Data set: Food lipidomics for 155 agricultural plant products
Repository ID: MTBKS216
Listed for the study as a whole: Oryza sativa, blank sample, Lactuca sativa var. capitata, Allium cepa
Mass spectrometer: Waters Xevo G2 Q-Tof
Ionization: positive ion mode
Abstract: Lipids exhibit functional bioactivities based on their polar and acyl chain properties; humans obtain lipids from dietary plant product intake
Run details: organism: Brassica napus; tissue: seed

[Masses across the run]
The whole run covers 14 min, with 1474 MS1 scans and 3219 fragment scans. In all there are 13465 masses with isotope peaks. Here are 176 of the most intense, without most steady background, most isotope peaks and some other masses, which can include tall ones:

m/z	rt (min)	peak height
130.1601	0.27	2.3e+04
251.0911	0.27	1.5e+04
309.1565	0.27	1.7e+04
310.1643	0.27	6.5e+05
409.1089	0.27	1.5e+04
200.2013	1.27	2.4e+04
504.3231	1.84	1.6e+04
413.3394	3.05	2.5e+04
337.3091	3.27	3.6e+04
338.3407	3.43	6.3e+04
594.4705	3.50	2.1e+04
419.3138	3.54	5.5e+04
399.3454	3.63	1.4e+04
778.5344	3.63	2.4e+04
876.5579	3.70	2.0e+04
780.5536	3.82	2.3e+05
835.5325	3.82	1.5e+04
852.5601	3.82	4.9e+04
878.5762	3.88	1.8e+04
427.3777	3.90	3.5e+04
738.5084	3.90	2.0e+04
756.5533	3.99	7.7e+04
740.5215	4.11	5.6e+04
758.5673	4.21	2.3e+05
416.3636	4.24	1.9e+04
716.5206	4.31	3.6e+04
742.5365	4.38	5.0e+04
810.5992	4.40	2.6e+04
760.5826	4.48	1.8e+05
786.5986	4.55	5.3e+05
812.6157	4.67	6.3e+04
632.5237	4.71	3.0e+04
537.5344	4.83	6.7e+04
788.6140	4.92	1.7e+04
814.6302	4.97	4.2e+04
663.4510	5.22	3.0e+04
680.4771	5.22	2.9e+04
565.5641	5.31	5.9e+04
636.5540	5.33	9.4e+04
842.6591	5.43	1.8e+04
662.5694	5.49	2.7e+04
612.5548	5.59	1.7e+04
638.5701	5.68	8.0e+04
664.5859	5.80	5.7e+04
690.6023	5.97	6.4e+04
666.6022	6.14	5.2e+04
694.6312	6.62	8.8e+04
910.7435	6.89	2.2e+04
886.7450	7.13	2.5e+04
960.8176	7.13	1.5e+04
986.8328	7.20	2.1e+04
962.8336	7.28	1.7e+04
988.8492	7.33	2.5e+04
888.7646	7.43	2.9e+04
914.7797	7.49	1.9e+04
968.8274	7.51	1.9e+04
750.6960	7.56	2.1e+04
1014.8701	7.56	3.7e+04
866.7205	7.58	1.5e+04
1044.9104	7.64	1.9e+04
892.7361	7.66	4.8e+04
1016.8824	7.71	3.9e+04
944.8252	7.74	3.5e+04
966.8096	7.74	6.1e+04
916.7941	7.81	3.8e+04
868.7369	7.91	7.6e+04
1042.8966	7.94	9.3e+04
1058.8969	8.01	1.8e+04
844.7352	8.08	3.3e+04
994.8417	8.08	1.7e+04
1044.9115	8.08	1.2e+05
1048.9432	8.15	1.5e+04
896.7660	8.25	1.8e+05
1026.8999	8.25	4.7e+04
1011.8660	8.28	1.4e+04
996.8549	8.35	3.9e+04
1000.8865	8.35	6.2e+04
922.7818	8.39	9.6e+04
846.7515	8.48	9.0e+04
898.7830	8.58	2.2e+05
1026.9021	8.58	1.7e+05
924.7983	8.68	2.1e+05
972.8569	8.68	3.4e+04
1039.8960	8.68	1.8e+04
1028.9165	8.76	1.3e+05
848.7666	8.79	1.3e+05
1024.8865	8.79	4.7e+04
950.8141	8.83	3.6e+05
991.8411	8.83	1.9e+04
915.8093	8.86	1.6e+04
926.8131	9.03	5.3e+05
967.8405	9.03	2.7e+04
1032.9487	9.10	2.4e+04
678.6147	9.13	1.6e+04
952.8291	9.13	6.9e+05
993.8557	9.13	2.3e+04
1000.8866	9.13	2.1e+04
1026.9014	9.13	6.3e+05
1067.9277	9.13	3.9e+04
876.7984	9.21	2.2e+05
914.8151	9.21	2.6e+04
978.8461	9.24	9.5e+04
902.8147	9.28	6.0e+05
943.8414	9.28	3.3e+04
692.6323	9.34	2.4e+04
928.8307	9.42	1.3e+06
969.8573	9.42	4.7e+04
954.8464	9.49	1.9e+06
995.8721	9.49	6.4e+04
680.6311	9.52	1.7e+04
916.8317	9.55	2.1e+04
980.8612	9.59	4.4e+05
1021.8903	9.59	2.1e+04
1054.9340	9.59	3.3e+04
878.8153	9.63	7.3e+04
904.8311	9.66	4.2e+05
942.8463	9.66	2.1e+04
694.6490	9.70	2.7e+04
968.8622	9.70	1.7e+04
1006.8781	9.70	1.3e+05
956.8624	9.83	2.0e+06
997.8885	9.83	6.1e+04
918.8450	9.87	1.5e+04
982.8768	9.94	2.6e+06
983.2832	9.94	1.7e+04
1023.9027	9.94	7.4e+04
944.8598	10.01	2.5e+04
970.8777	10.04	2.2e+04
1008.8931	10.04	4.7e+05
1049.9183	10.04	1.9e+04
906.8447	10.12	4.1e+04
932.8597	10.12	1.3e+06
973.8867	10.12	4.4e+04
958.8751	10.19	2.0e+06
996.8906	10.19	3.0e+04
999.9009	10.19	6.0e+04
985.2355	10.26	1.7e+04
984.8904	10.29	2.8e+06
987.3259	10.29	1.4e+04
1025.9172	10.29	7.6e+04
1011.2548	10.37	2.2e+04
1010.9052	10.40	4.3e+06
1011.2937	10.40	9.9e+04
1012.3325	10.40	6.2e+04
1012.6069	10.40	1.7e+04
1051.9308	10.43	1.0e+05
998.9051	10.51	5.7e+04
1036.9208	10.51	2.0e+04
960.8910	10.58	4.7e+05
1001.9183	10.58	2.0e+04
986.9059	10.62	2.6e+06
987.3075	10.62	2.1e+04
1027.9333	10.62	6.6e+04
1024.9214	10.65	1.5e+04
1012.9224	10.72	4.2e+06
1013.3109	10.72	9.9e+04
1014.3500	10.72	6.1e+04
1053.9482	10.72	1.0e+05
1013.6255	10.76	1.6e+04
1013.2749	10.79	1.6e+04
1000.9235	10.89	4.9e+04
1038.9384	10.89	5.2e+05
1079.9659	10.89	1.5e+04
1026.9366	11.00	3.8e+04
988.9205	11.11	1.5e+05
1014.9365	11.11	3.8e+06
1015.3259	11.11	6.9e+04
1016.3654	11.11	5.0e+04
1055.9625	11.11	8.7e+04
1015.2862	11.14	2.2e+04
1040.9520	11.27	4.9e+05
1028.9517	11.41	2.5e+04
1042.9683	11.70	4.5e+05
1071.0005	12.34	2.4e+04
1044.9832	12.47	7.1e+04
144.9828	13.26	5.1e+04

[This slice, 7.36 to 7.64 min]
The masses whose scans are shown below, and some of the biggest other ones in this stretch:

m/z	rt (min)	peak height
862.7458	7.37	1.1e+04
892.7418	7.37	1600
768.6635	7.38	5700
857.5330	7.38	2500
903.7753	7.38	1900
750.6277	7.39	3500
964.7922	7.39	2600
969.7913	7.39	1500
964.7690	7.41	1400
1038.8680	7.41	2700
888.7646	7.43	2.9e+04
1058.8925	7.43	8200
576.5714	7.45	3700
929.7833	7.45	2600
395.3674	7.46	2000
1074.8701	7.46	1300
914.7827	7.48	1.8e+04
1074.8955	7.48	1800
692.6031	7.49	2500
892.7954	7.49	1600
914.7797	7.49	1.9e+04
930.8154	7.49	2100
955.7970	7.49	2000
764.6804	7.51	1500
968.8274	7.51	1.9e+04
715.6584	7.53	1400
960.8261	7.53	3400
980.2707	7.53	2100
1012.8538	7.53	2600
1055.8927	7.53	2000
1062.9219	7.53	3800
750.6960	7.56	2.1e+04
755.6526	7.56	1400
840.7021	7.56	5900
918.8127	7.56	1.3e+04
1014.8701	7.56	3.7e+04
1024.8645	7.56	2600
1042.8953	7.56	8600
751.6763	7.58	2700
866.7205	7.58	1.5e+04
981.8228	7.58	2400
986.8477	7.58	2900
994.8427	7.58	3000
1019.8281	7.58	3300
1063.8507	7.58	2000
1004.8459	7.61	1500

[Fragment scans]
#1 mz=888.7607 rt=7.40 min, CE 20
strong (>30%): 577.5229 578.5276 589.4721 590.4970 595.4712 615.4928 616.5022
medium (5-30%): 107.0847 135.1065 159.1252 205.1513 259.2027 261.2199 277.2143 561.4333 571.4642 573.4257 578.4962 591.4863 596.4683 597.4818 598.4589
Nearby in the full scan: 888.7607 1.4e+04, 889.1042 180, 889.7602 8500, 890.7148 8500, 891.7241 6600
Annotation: Tentative composition C55H102NO7+. This scan alone may not settle the call.

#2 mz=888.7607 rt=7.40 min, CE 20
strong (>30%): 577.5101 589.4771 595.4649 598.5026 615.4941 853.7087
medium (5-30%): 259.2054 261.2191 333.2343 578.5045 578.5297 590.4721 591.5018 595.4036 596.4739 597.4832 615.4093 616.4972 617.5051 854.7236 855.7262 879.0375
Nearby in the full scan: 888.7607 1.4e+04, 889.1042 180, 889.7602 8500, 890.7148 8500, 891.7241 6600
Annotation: Tentative composition C55H102NO7+. This scan alone may not settle the call.

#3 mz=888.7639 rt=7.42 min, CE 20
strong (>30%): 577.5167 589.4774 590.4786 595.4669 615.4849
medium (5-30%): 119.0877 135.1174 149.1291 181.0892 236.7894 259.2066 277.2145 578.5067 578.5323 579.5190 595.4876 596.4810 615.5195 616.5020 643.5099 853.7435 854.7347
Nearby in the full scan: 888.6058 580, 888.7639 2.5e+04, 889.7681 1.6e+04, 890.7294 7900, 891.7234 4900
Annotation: Tentative composition C55H102NO7+. This scan alone may not settle the call.

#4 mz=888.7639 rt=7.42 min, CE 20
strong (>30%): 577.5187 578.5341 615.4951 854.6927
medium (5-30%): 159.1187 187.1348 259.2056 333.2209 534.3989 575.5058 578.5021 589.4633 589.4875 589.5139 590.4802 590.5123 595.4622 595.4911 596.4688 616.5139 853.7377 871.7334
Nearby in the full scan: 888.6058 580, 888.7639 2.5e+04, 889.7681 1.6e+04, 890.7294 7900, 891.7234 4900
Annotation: Tentative composition C55H102NO7+. Estimated probability 0.76. Class: Glycerolipids.
Fragment ions:
871.7334 C55H99O7+ (NH3 lost)
616.5139 C35H70NO7+
615.4951 C39H67O5+
595.4911 C36H67O6+
590.5123 C37H68NO4+
590.4802 C36H64NO5+
578.5021 C32H68NO7+
577.5187 C37H69O4+
575.5058 C37H67O4+
333.2209 C24H29O+
259.2056 C18H27O+
187.1348 C13H17N+•

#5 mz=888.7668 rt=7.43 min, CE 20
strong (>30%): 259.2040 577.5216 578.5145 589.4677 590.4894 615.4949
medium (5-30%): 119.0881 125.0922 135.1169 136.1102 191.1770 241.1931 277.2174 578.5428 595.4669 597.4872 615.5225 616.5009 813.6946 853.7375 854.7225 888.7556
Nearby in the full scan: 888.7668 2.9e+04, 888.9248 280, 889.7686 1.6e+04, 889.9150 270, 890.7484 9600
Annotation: Tentative composition C55H102NO7+. This scan alone may not settle the call. Estimated probability 0.79.
Fragment ions:
888.7556 precursor
854.7225 C54H96NO6+
813.6946 C52H93O6+ (C3H9NO lost)
615.4949 C39H67O5+
590.4894 C37H66O5+•
589.4677 C36H63NO5+•
578.5428 C41H70O+•
578.5145 C36H68NO4+
577.5216 C37H69O4+
277.2174 C18H29O2+
135.1169 C10H15+

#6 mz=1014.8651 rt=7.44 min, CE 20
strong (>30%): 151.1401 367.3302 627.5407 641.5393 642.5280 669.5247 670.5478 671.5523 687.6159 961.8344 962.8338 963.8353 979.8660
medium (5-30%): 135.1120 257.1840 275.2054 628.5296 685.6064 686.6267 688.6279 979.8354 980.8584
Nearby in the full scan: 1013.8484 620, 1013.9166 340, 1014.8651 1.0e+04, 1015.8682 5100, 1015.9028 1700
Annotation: Precursor loses H2O + NH3 to 979.8354. Small ions: 135.1120 C5H15N2O2+. No confident formula. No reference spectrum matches.

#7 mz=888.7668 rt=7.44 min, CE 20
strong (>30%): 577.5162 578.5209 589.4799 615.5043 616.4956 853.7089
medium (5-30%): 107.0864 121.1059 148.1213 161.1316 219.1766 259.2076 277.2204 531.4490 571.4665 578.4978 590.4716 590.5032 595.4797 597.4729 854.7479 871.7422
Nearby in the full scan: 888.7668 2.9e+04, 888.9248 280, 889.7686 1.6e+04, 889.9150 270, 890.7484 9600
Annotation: Ion formula C55H102NO7+; adduct and structure open. Estimated probability 0.96. Class: Glycerolipids. This scan alone may not settle the call.
Fragment ions:
871.7422 C55H99O7+ (NH3 lost)
616.4956 C38H66NO5+
597.4729 C35H65O7+
595.4797 C35H65NO6+•
589.4799 C37H65O5+
578.4978 C32H68NO7+
577.5162 C37H69O4+
161.1316 C12H17+
107.0864 C8H11+

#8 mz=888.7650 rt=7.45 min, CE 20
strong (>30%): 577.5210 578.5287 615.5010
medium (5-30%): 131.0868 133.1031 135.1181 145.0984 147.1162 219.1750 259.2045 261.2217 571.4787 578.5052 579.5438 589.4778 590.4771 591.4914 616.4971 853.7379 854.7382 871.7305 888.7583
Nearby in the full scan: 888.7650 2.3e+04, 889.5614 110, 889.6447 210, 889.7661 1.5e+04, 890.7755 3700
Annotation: Tentative composition C55H102NO7+. Estimated probability 0.76. Class: Glycerolipids.
Fragment ions:
888.7583 precursor
616.4971 C38H66NO5+
615.5010 C39H67O5+
590.4771 C36H64NO5+
577.5210 C37H69O4+
261.2217 C18H29O+
259.2045 C18H27O+
219.1750 C15H23O+
147.1162 C11H15+

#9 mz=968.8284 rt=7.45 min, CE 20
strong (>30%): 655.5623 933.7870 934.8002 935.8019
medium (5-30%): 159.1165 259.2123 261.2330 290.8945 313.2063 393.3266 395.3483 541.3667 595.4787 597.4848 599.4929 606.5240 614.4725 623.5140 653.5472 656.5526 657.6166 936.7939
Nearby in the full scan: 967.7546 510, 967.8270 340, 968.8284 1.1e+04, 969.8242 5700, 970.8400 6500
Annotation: Small ions: 159.1165 C12H15+. No confident formula. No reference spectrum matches. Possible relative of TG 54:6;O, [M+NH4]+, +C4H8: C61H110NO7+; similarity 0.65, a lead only.

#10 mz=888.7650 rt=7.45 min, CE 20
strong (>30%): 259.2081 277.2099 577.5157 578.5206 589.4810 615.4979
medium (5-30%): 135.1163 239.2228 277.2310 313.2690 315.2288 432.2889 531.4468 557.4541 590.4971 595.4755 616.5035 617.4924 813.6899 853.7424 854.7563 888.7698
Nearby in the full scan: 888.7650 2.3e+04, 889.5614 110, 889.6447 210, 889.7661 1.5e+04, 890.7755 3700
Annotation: Tentative composition C55H102NO7+. This scan alone may not settle the call. Estimated probability 0.75.
Fragment ions:
888.7698 precursor
615.4979 C39H67O5+
590.4971 C33H68NO7+
589.4810 C37H65O5+
577.5157 C37H69O4+
557.4541 C36H61O4+
432.2889 C29H38NO2+
135.1163 C10H15+

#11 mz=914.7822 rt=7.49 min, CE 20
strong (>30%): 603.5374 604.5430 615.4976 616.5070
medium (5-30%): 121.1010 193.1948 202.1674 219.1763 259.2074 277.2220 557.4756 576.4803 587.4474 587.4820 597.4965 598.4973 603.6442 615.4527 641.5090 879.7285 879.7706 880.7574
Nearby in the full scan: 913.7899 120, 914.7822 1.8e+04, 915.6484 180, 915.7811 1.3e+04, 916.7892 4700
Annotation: Tentative composition C57H104NO7+. Estimated probability 0.54.
Fragment ions:
879.7706 C57H101NO5+•
616.5070 C39H68O5+•
615.4976 C39H67O5+
615.4527 C37H61NO6+•
603.6442 C42H83O+
603.5374 C39H71O4+
598.4973 C39H66O4+•
576.4803 C32H66NO7+
557.4756 C33H65O6+
193.1948 C14H25+
121.1010 C9H13+

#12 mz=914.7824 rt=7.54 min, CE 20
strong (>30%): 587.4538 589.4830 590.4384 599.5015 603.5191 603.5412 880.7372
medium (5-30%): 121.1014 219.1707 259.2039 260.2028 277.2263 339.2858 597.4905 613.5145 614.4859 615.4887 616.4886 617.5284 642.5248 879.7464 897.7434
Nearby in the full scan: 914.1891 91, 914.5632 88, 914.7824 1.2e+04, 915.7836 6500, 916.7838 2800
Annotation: Ion formula C57H104NO7+; adduct and structure open. Estimated probability 0.97. Class: Glycerolipids. This scan alone may not settle the call.
Fragment ions:
880.7372 C56H98NO6+
879.7464 C57H99O6+ (H2O + NH3 lost)
642.5248 C41H70O5+•
615.4887 C38H65NO5+•
603.5191 C35H71O7+
599.5015 C39H67O4+
597.4905 C39H65O4+
590.4384 C35H60NO6+
589.4830 C37H65O5+
587.4538 C36H61NO5+•
121.1014 C9H13+

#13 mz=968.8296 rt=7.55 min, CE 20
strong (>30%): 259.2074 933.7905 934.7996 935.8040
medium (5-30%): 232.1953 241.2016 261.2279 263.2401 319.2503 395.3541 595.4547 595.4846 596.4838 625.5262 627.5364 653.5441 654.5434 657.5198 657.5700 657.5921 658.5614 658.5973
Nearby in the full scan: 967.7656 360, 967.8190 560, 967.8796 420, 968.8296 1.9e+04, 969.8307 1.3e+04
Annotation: No confident formula. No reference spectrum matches. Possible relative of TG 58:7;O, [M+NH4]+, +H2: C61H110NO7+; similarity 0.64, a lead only.

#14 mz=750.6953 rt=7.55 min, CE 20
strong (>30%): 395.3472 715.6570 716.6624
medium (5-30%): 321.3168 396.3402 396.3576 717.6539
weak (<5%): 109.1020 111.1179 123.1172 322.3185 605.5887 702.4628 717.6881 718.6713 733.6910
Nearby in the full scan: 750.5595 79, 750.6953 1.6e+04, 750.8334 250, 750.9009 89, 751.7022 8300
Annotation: C47H88O5, seen as [M+NH4]+: DG 44:2. Only the total of carbons and double bonds is known. Belongs to diacylglycerol.
Fragment ions:
718.6713 C46H88NO4+ (CH4O lost)
715.6570 C47H87O4+ (H2O + NH3 lost)
605.5887 C40H77O3+
321.3168 C22H41O+
123.1172 C9H15+
109.1020 C8H13+

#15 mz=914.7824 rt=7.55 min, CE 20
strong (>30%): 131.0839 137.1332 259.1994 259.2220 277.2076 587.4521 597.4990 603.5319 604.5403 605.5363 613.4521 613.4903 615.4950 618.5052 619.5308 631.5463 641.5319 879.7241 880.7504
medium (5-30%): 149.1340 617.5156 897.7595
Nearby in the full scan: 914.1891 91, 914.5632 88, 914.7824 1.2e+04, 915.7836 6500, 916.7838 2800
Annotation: Tentative composition C57H104NO7+. This scan alone may not settle the call. Estimated probability 0.84.
Fragment ions:
897.7595 C57H101O7+ (NH3 lost)
880.7504 C57H100O6+•
641.5319 C38H73O7+
619.5308 C39H71O5+
617.5156 C39H69O5+
615.4950 C39H67O5+
604.5403 C39H72O4+•
603.5319 C39H71O4+
587.4521 C36H61NO5+•
137.1332 C10H17+

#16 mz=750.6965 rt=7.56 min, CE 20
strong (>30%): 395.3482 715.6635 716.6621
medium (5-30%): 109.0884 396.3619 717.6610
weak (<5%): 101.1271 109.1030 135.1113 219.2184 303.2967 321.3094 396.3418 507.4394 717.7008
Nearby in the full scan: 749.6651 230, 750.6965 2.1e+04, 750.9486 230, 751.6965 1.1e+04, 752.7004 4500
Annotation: Ion C47H92NO5+, likely [M+NH4]+ of C47H88O5; structure open. Estimated probability 0.74. Class: Glycerolipids. This scan alone may not settle the call.
Fragment ions:
717.6610 C46H87NO4+•
715.6635 C47H87O4+ (H2O + NH3 lost)
396.3619 C28H46N+

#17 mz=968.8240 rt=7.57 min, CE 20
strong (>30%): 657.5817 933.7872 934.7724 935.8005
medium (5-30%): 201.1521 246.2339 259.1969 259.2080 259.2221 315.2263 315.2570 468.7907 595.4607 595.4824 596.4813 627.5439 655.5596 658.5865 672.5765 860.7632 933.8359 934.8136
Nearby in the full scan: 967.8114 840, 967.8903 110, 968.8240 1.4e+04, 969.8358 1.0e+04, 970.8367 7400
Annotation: Tentative composition C61H110NO7+. Estimated probability 0.52.
Fragment ions:
933.7872 C61H105O6+ (H2O + NH3 lost)
672.5765 C39H78NO7+
657.5817 C43H77O4+
596.4813 C39H64O4+•
595.4824 C35H65NO6+•
246.2339 C18H30+•

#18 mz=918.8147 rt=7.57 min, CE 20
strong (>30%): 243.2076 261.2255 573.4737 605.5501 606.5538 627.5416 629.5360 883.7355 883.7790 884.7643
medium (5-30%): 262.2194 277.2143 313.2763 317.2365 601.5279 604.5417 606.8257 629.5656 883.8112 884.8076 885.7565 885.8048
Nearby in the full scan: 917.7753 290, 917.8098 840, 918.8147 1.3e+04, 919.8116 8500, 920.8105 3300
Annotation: Precursor loses H2O + NH3 to 883.7790. No confident formula. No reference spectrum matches.

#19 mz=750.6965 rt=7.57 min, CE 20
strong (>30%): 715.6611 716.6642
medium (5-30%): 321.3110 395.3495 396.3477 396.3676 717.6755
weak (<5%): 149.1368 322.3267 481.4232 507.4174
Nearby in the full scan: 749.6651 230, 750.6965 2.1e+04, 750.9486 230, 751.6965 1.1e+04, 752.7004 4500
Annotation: [M+NH4]+ of DG 22:1_22:1, C47H88O5 (rule-based lipid annotation). Chain lengths come from the fragments; sn-positions and double-bond positions are open.
Fragment ions:
716.6642 C47H88O4+•
715.6611 C47H87O4+ (H2O + NH3 lost)
396.3477 C24H46NO3+

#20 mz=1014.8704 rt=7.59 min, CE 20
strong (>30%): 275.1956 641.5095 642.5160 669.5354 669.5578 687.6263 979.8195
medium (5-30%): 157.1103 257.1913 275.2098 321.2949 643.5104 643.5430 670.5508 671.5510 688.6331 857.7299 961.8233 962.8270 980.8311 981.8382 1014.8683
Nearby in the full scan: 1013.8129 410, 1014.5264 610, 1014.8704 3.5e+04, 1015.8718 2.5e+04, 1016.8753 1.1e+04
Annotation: No confident formula. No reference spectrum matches. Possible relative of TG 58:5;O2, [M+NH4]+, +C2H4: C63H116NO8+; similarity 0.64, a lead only.

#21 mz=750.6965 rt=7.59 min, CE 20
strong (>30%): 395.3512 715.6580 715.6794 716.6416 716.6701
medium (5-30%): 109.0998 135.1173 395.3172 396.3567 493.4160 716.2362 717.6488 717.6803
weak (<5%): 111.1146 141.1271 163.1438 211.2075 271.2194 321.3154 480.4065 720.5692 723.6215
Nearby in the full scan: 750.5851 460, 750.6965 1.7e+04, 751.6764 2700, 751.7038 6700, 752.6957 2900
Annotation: Ion formula C47H92NO5+; adduct and structure open. Estimated probability 1.00. Class: Glycerolipids.
Fragment ions:
716.6701 C47H88O4+•
715.6794 C47H89NO3+•
715.6580 C47H87O4+ (H2O + NH3 lost)
480.4065 C29H54NO4+
395.3512 C25H47O3+
395.3172 C24H43O4+
321.3154 C22H41O+
135.1173 C10H15+

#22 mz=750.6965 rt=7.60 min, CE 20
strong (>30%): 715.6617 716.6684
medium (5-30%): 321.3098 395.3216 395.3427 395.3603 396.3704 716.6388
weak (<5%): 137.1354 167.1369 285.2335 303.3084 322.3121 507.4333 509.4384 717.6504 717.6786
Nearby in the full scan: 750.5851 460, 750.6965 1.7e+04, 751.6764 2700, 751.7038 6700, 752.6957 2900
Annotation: Ion C47H92NO5+, likely [M+NH4]+ of C47H88O5; structure open. Estimated probability 0.91. Class: Glycerolipids. This scan alone may not settle the call.
Fragment ions:
716.6684 C47H88O4+•
715.6617 C47H87O4+ (H2O + NH3 lost)

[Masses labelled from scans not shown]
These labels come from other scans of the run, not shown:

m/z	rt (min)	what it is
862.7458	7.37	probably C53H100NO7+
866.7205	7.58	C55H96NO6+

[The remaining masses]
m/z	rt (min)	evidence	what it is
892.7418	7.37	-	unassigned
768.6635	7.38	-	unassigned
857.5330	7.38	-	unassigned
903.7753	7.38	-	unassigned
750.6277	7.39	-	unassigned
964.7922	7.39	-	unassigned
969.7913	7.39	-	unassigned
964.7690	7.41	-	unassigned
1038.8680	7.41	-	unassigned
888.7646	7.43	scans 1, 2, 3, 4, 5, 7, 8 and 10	tentatively C55H102NO7+
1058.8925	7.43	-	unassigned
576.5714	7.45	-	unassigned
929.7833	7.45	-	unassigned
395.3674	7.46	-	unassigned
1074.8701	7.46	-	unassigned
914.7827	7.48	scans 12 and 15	probably C57H104NO7+
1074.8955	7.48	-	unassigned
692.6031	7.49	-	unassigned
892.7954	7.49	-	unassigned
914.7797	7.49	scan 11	tentatively C57H104NO7+
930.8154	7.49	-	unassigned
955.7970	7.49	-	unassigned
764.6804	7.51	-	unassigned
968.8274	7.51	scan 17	tentatively C61H110NO7+
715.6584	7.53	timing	probably [M+H-H2O]+ of the molecule that gives 750.6960 (putatively DG 44:2)
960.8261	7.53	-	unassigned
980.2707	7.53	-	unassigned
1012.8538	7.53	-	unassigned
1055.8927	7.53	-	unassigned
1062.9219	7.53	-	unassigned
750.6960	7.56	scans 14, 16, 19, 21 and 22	putatively DG 44:2, C47H88O5 [M+NH4]+
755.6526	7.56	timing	probably [M+Na]+ of the molecule that gives 750.6960 (putatively DG 44:2)
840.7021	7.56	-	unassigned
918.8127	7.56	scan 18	unassigned
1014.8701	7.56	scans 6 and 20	unassigned
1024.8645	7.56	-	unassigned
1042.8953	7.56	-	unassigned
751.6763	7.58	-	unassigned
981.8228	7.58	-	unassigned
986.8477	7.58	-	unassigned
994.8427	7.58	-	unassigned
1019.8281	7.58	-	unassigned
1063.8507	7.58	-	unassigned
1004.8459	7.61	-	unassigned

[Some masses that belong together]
- At 7.56 min, 3 masses probably come from one molecule, putatively DG 44:2 (C47H88O5): 750.6960 [M+NH4]+, 755.6526 [M+Na]+ and 715.6584 [M+H-H2O]+.